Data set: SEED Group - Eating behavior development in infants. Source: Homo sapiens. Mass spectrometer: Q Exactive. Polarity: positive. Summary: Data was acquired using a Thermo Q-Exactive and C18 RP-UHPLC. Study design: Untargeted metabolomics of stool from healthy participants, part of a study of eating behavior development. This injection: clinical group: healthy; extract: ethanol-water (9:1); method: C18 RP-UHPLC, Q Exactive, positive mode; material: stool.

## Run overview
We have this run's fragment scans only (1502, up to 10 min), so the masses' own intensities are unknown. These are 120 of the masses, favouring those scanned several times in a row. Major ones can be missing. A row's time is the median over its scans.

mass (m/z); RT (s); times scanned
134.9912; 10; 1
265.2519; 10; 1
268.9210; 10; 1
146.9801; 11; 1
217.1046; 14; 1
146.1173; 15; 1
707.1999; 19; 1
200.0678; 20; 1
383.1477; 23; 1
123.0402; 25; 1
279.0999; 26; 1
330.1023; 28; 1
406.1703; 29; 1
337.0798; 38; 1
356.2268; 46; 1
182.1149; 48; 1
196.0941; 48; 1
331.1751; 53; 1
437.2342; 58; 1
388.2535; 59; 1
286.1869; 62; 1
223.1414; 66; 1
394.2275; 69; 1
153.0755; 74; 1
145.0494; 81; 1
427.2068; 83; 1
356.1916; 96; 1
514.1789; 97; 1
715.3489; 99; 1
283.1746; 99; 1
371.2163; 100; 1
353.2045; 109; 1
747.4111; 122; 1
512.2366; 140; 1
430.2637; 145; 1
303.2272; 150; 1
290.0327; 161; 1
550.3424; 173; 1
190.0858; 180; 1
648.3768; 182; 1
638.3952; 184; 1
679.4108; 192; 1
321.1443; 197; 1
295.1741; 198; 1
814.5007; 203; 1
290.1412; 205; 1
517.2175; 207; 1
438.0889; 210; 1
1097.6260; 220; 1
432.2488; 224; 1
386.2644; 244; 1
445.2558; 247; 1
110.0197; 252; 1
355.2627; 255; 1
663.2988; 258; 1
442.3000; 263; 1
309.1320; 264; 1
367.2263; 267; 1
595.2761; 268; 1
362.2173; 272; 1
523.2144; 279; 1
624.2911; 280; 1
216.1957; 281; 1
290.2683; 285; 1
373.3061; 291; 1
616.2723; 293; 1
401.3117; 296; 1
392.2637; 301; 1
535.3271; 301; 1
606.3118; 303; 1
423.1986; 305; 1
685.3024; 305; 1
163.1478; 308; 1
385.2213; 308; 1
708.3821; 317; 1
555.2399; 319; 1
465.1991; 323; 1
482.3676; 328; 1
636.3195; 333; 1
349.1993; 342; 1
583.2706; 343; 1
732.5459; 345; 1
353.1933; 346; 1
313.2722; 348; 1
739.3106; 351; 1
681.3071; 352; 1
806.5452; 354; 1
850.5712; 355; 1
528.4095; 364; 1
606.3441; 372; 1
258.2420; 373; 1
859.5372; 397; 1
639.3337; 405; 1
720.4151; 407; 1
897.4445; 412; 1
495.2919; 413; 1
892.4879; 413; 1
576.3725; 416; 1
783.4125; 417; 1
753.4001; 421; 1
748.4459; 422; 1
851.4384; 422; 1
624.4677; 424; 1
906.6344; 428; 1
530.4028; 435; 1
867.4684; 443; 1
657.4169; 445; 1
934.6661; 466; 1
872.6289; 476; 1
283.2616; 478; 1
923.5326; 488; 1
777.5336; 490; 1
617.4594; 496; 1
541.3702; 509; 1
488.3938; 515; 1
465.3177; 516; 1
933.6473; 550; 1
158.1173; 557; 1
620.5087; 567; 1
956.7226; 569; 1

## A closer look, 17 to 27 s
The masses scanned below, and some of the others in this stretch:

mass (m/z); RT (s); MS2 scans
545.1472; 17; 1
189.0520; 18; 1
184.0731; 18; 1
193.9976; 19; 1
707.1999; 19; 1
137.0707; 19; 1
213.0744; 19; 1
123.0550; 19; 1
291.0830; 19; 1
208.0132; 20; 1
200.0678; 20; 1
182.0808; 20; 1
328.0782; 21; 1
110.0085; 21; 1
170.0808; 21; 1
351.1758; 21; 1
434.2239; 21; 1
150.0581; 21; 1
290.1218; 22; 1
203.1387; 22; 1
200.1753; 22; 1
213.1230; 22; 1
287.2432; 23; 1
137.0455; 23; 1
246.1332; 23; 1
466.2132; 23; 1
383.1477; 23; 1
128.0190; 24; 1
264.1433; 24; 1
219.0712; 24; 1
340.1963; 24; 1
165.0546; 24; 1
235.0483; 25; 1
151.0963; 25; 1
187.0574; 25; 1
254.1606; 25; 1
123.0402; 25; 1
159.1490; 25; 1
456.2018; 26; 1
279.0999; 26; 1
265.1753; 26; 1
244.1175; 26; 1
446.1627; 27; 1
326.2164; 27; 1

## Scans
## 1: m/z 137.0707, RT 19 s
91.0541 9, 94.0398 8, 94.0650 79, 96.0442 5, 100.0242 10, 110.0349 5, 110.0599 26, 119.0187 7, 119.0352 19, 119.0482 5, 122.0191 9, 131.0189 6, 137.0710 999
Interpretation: Tentatively 1-Methylnicotinamide, C[n+]1cccc(C(N)=O)c1 (C7H9N2O, [M]+).
Structure candidates for C7H9N2O [M]+, most likely first:
- 1-Methylnicotinamide, C[n+]1cccc(C(N)=O)c1 (0.51)
- something else (0.49)
Fragment ions:
- 94.0650 = C6H8N+
- 96.0442 = C5H6NO+
- 110.0599 = C6H8NO+
- 137.0710 = C7H9N2O+ precursor

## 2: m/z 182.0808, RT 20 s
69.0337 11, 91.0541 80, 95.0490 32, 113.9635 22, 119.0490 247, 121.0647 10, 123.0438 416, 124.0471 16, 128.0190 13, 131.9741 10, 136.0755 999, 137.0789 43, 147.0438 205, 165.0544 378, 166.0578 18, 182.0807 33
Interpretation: C9H11NO3, seen as [M+H]+. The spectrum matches Tyrosine, NC(Cc1ccc(O)cc1)C(=O)O (MSI level 2). Class: Organic acids and derivatives > Carboxylic acids and derivatives.
Fragment ions:
- 91.0541 = C7H7+
- 95.0490 = C6H7O+
- 119.0490 = C8H7O+
- 121.0647 = C8H9O+
- 123.0438 = C7H7O2+
- 136.0755 = C8H10NO+
- 147.0438 = C9H7O2+
- 165.0544 = C9H9O3+
- 182.0807 = C9H12NO3+ precursor

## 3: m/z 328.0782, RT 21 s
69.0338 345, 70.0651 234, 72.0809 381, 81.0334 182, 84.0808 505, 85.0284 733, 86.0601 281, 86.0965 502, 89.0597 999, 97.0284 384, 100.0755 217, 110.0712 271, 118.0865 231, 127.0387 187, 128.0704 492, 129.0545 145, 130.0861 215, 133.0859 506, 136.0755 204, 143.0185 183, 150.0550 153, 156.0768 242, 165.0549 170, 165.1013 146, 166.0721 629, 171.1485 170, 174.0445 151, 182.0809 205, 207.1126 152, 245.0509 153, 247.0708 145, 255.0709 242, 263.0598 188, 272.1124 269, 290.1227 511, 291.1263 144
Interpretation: Ion formula probably C12H19KNO7+. This ion alone may not settle the call.
Fragment ions:
- 69.0338 = C4H5O+
- 70.0651 = C4H8N+
- 72.0809 = C4H10N+
- 81.0334 = C5H5O+
- 84.0808 = C5H10N+
- 85.0284 = C4H5O2+
- 86.0601 = C4H8NO+
- 86.0965 = C5H12N+
- 89.0597 = C4H9O2+
- 97.0284 = C5H5O2+
- 100.0755 = C5H10NO+
- 118.0865 = C5H12NO2+
- 127.0387 = C6H7O3+
- 128.0704 = C6H10NO2+
- 129.0545 = C6H9O3+
- 130.0861 = C6H12NO2+
- 136.0755 = C8H10NO+
- 150.0550 = C8H8NO2+
- 165.0549 = C9H9O3+
- 174.0445 = C9H11KO+•
- 182.0809 = C9H12NO3+
- 272.1124 = C12H18NO6+

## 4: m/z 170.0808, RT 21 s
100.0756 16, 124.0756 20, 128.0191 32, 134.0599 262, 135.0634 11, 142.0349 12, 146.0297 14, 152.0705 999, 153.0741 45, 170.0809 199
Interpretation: [M+H]+ of C8H11NO3, probably pyridoxine, Cc1ncc(CO)c(CO)c1O. Class: Pyridines and derivatives.
Structure candidates for C8H11NO3 [M+H]+, most likely first:
- pyridoxine, Cc1ncc(CO)c(CO)c1O (0.79)
- something else (0.21)
Fragment ions:
- 134.0599 = C8H8NO+
- 152.0705 = C8H10NO2+
- 170.0809 = C8H12NO3+ precursor

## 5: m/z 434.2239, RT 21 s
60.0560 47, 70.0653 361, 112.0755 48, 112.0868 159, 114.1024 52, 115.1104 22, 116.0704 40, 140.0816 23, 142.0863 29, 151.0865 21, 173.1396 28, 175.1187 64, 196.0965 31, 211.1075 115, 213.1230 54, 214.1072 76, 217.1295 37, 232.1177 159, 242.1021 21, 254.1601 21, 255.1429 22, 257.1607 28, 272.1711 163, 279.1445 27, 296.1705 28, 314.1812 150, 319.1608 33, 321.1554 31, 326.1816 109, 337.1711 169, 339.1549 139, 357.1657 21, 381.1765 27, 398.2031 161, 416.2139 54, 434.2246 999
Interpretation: C17H32N5O8+; most likely C17H31N5O8 as [M+H]+. No structure assigned. Class: Carboxylic acids and derivatives.
Fragment ions:
- 70.0653 = C4H8N+
- 112.0755 = C6H10NO+
- 112.0868 = C5H10N3+
- 114.1024 = C5H12N3+
- 116.0704 = C5H10NO2+
- 140.0816 = C6H10N3O+
- 142.0863 = C7H12NO2+
- 151.0865 = C8H11N2O+
- 173.1396 = C7H17N4O+
- 175.1187 = C6H15N4O2+
- 196.0965 = C10H14NO3+
- 211.1075 = C10H15N2O3+
- 213.1230 = C10H17N2O3+
- 214.1072 = C10H16NO4+
- 217.1295 = C8H17N4O3+
- 232.1177 = C10H18NO5+
- 242.1021 = C11H16NO5+
- 255.1429 = C10H23O7+
- 257.1607 = C11H21N4O3+
- 272.1711 = C11H22N5O3+
- 279.1445 = C12H23O7+
- 319.1608 = C12H23N4O6+
- 337.1711 = C12H25N4O7+
- 339.1549 = C16H23N2O6+
- 357.1657 = C16H25N2O7+
- 381.1765 = C17H25N4O6+
- 398.2031 = C17H28N5O6+
- 416.2139 = C17H30N5O7+
- 434.2246 = C17H32N5O8+ precursor

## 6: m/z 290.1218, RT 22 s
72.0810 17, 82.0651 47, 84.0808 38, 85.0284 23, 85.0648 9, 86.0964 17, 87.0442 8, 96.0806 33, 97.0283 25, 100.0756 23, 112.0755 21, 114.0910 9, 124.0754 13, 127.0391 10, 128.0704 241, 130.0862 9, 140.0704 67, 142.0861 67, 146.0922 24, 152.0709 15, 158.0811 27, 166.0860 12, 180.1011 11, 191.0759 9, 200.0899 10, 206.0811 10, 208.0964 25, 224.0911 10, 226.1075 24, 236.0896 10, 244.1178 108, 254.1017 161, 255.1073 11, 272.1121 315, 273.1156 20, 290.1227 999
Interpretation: Ion formula C12H20NO7+; adduct and structure open.
Fragment ions:
- 72.0810 = C4H10N+
- 82.0651 = C5H8N+
- 84.0808 = C5H10N+
- 85.0284 = C4H5O2+
- 86.0964 = C5H12N+
- 96.0806 = C6H10N+
- 97.0283 = C5H5O2+
- 100.0756 = C5H10NO+
- 112.0755 = C6H10NO+
- 124.0754 = C7H10NO+
- 128.0704 = C6H10NO2+
- 140.0704 = C7H10NO2+
- 142.0861 = C7H12NO2+
- 152.0709 = C8H10NO2+
- 158.0811 = C7H12NO3+
- 208.0964 = C11H14NO3+
- 226.1075 = C11H16NO4+
- 244.1178 = C11H18NO5+
- 254.1017 = C12H16NO5+
- 272.1121 = C12H18NO6+
- 290.1227 = C12H20NO7+ precursor

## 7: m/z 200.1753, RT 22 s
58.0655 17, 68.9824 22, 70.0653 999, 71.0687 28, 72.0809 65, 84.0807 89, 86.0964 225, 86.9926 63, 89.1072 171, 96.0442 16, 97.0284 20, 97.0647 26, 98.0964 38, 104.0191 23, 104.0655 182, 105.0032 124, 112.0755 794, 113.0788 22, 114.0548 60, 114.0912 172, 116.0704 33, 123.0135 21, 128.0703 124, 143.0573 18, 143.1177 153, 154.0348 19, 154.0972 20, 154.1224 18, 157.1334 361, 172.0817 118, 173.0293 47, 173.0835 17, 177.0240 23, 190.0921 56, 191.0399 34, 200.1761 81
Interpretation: Ion formula probably C10H22N3O+.
Fragment ions:
- 70.0653 = C4H8N+
- 72.0809 = C4H10N+
- 84.0807 = C5H10N+
- 86.0964 = C5H12N+
- 89.1072 = C4H13N2+
- 112.0755 = C6H10NO+
- 114.0912 = C6H12NO+
- 143.1177 = C7H15N2O+
- 157.1334 = C8H17N2O+
- 200.1761 = C10H22N3O+ precursor

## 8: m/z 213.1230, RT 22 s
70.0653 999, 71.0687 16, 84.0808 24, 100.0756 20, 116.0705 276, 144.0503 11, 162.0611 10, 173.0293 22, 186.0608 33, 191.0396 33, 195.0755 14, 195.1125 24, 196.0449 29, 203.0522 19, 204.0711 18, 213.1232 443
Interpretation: Likely Pro-Pro, O=C(O)C1CCCN1C(=O)C1CCCN1 or a close isomer (C10H16N2O3, [M+H]+). Class: Carboxylic acids and derivatives.
Fragment ions:
- 70.0653 = C4H8N+
- 116.0705 = C5H10NO2+
- 213.1232 = C10H17N2O3+ precursor

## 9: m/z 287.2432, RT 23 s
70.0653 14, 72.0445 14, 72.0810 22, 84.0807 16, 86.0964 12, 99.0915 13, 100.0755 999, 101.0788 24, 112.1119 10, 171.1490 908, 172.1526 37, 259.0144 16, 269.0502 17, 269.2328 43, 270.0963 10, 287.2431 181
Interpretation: [M+H]+ of C14H30N4O2, probably N1,N12-Diacetylspermine, CC(=O)NCCCNCCCCNCCCNC(C)=O. Class: Carboximidic acids and derivatives.
Structure candidates for C14H30N4O2 [M+H]+, most likely first:
- N1,N12-Diacetylspermine, CC(=O)NCCCNCCCCNCCCNC(C)=O (0.73)
- something else (0.27)
Fragment ions:
- 100.0755 = C5H10NO+
- 171.1490 = C9H19N2O+
- 269.2328 = C14H29N4O+
- 287.2431 = C14H31N4O2+ precursor

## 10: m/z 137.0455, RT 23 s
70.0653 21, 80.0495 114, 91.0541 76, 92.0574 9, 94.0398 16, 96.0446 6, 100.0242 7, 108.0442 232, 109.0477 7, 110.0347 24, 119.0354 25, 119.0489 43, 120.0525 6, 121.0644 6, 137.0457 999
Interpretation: Ion formula C5H5N4O+; adduct and structure open. This scan alone may not settle the call.

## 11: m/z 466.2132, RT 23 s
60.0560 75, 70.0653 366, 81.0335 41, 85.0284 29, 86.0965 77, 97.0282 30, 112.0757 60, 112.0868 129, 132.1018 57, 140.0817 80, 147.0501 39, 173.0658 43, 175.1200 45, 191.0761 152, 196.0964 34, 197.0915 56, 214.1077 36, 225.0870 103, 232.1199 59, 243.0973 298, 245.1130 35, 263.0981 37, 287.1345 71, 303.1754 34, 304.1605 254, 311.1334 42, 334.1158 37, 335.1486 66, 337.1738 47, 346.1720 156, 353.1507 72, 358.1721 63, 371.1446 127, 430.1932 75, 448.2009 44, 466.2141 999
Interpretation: C17H32N5O10+; most likely C17H31N5O10 as [M+H]+. No structure assigned. Class: Carboxylic acids and derivatives.
Structure candidates for C17H31N5O10 [M+H]+, most likely first:
- N=C(N)NCCCC(NCC(=O)C(O)C(O)C(O)CO)C(=O)NC(CCC(=O)O)C(=O)O (in silico) (0.10)
- NC(N)=NCCCC(NCC1(O)OCC(O)C(O)C1O)C(=O)NC(CCC(=O)O)C(=O)O (in silico) (0.07)
- something else (0.83)
Fragment ions:
- 70.0653 = C4H8N+
- 81.0335 = C5H5O+
- 85.0284 = C4H5O2+
- 86.0965 = C5H12N+
- 97.0282 = C5H5O2+
- 112.0757 = C6H10NO+
- 112.0868 = C5H10N3+
- 132.1018 = C6H14NO2+
- 140.0817 = C6H10N3O+
- 173.0658 = C5H9N4O3+
- 196.0964 = C10H14NO3+
- 197.0915 = C9H13N2O3+
- 225.0870 = C10H13N2O4+
- 232.1199 = C11H14N5O+
- 243.0973 = C10H15N2O5+
- 245.1130 = C10H17N2O5+
- 263.0981 = C8H15N4O6+
- 304.1605 = C11H22N5O5+
- 311.1334 = C12H23O9+
- 335.1486 = C16H21N3O5+•
- 371.1446 = C16H23N2O8+
- 430.1932 = C17H28N5O8+
- 466.2141 = C17H32N5O10+ precursor

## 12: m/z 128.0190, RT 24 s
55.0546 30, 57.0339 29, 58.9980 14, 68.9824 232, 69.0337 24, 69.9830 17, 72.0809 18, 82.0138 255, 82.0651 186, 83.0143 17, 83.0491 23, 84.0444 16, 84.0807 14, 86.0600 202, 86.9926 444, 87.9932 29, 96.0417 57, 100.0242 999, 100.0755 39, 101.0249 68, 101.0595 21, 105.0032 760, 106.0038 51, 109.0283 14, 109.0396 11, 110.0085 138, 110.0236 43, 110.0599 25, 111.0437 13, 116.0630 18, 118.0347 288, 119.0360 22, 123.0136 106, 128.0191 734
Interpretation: Likely magnesium adduct ion: MgC3H6NO3+.

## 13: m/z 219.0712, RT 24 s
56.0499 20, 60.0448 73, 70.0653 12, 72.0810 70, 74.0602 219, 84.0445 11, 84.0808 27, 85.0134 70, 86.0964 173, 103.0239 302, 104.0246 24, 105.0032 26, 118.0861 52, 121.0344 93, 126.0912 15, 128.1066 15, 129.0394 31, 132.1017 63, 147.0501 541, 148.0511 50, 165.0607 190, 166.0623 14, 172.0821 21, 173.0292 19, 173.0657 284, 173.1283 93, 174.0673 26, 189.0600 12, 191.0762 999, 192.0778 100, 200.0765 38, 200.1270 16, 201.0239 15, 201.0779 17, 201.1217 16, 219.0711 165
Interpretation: Precursor loses CO to 191.0762, CH2O2 to 173.0657. Small ions: 60.0448 C2H6NO+.

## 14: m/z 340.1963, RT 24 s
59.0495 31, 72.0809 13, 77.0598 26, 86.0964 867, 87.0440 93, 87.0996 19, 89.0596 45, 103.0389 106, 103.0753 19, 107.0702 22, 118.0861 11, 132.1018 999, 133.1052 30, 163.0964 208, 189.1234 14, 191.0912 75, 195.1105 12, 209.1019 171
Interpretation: Ion formula probably C14H30NO8+.
Fragment ions:
- 86.0964 = C5H12N+
- 87.0440 = C4H7O2+
- 89.0596 = C4H9O2+
- 103.0389 = C4H7O3+
- 132.1018 = C6H14NO2+
- 163.0964 = C7H15O4+
- 191.0912 = C8H15O5+
- 209.1019 = C8H17O6+

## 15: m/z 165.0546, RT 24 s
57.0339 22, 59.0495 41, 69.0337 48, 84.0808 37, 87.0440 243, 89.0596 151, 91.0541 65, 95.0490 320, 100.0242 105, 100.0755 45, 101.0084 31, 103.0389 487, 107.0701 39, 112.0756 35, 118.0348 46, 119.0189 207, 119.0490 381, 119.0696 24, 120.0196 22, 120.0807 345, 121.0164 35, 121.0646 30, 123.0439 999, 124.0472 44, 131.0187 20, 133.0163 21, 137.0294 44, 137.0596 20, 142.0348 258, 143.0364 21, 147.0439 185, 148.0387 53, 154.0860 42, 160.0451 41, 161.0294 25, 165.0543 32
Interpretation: Comes out with scan 2, and together they fit one molecule, C9H11NO3, as [M+H]+ there and [M+H-NH3]+ here. From this scan alone: Precursor loses H2O to 147.0439, C2H2O to 123.0439, CH2O2 to 119.0490. Tentative formulas, best first: C9H9O3+ 0.95. If C9H9O3+: fragment formulas: 147.0439 C9H7O2+, 123.0439 C7H7O2+, 119.0490 C8H7O+, 95.0490 C6H7O+, 91.0541 C7H7+, 69.0337 C4H5O+. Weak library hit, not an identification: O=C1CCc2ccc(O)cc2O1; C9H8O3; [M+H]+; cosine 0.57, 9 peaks.

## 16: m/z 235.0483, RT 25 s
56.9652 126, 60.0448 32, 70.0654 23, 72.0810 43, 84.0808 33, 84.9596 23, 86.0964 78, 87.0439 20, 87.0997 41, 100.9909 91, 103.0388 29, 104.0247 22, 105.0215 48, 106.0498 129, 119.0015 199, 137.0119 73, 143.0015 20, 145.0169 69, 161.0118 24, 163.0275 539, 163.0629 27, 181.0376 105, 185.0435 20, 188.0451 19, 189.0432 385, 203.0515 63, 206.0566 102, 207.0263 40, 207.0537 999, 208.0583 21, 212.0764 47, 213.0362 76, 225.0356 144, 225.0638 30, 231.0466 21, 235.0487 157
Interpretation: Reads as metal adduct ion. This scan alone may not settle the call.

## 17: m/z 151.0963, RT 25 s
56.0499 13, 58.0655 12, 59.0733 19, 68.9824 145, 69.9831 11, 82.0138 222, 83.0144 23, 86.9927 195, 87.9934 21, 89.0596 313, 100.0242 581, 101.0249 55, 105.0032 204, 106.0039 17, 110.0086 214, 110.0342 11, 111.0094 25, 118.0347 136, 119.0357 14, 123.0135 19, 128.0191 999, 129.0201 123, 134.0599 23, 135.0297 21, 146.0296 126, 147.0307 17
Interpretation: Ion formula C6H15O4+; adduct and structure open. Much of the strong signal is not assigned to this ion.

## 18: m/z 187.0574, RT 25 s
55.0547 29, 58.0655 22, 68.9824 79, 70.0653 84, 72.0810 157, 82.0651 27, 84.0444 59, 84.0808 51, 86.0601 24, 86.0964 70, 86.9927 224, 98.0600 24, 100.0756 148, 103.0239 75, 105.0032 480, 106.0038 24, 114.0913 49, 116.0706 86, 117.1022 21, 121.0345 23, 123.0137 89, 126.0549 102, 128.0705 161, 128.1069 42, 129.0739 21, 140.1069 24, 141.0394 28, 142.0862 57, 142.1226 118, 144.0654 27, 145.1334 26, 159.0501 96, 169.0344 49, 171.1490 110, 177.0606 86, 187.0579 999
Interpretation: Small ions: 84.0444 C4H6NO+, 82.0651 C5H8N+, 55.0547 C4H7+.

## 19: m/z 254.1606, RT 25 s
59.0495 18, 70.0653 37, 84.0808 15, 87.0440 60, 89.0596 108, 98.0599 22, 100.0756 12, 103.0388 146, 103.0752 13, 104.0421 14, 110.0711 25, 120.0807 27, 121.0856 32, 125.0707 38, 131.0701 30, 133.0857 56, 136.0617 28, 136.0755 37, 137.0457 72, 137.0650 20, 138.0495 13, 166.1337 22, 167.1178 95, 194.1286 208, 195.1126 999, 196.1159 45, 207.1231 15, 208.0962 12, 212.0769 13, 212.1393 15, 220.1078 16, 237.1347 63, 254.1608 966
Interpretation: [M+H]+ of C11H19N5O2; a weak lead is Verpacamide A, NC(N)=NCCCC1NC(=O)C2CCCN2C1=O or something close to it. Class: Carboxylic acids and derivatives.
Fragment ions:
- 87.0440 = C4H7O2+
- 137.0457 = C5H5N4O+
- 167.1178 = C9H15N2O+
- 194.1286 = C10H16N3O+
- 195.1126 = C10H15N2O2+
- 237.1347 = C11H17N4O2+
- 254.1608 = C11H20N5O2+ precursor

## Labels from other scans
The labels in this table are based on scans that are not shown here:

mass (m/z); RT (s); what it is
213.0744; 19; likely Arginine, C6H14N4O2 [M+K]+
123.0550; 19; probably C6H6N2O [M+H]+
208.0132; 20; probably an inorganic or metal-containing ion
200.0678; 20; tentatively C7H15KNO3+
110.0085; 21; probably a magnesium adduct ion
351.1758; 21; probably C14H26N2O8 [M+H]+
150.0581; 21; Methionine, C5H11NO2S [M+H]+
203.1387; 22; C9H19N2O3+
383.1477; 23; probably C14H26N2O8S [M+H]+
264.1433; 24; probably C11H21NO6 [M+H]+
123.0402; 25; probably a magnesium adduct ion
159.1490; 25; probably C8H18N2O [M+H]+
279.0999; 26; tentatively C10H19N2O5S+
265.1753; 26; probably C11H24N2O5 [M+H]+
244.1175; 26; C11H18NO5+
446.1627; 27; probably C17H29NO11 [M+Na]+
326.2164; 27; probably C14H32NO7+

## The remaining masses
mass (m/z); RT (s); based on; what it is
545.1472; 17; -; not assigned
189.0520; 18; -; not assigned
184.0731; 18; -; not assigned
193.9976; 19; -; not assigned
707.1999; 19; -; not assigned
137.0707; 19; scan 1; tentatively 1-Methylnicotinamide, C7H9N2O [M]+
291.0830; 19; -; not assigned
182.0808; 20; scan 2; putatively Tyrosine, C9H11NO3 [M+H]+
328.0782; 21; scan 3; tentatively C12H19KNO7+
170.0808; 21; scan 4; likely pyridoxine, C8H11NO3 [M+H]+
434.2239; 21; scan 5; probably C17H31N5O8 [M+H]+
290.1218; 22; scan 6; C12H20NO7+
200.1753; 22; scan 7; tentatively C10H22N3O+
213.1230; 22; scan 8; likely Pro-Pro or an isomer, C10H16N2O3 [M+H]+
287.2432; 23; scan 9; likely N1,N12-Diacetylspermine, C14H30N4O2 [M+H]+
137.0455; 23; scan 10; probably C5H5N4O+
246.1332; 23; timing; probably [M+H-H2O]+ of the molecule that gives 264.1433 (C11H21NO6)
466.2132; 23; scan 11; probably C17H31N5O10 [M+H]+
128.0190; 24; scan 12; probably a magnesium adduct ion
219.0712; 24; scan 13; not assigned
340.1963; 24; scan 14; tentatively C14H30NO8+
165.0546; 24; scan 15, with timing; probably [M+H-NH3]+ of the molecule that gives 182.0808 (putatively Tyrosine)
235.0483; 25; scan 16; probably a metal adduct ion
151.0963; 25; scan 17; probably C6H15O4+ (the spectrum may be mixed)
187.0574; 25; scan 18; not assigned
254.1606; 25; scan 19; tentatively Verpacamide A or an isomer, C11H19N5O2 [M+H]+
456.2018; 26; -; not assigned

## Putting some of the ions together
- At 20 s, 2 masses probably come from one molecule, putatively Tyrosine (C9H11NO3): 182.0808 [M+H]+ and 165.0546 [M+H-NH3]+.
- At 24 s, 2 masses probably come from one molecule, C11H21NO6: 264.1433 [M+H]+ and 246.1332 [M+H-H2O]+.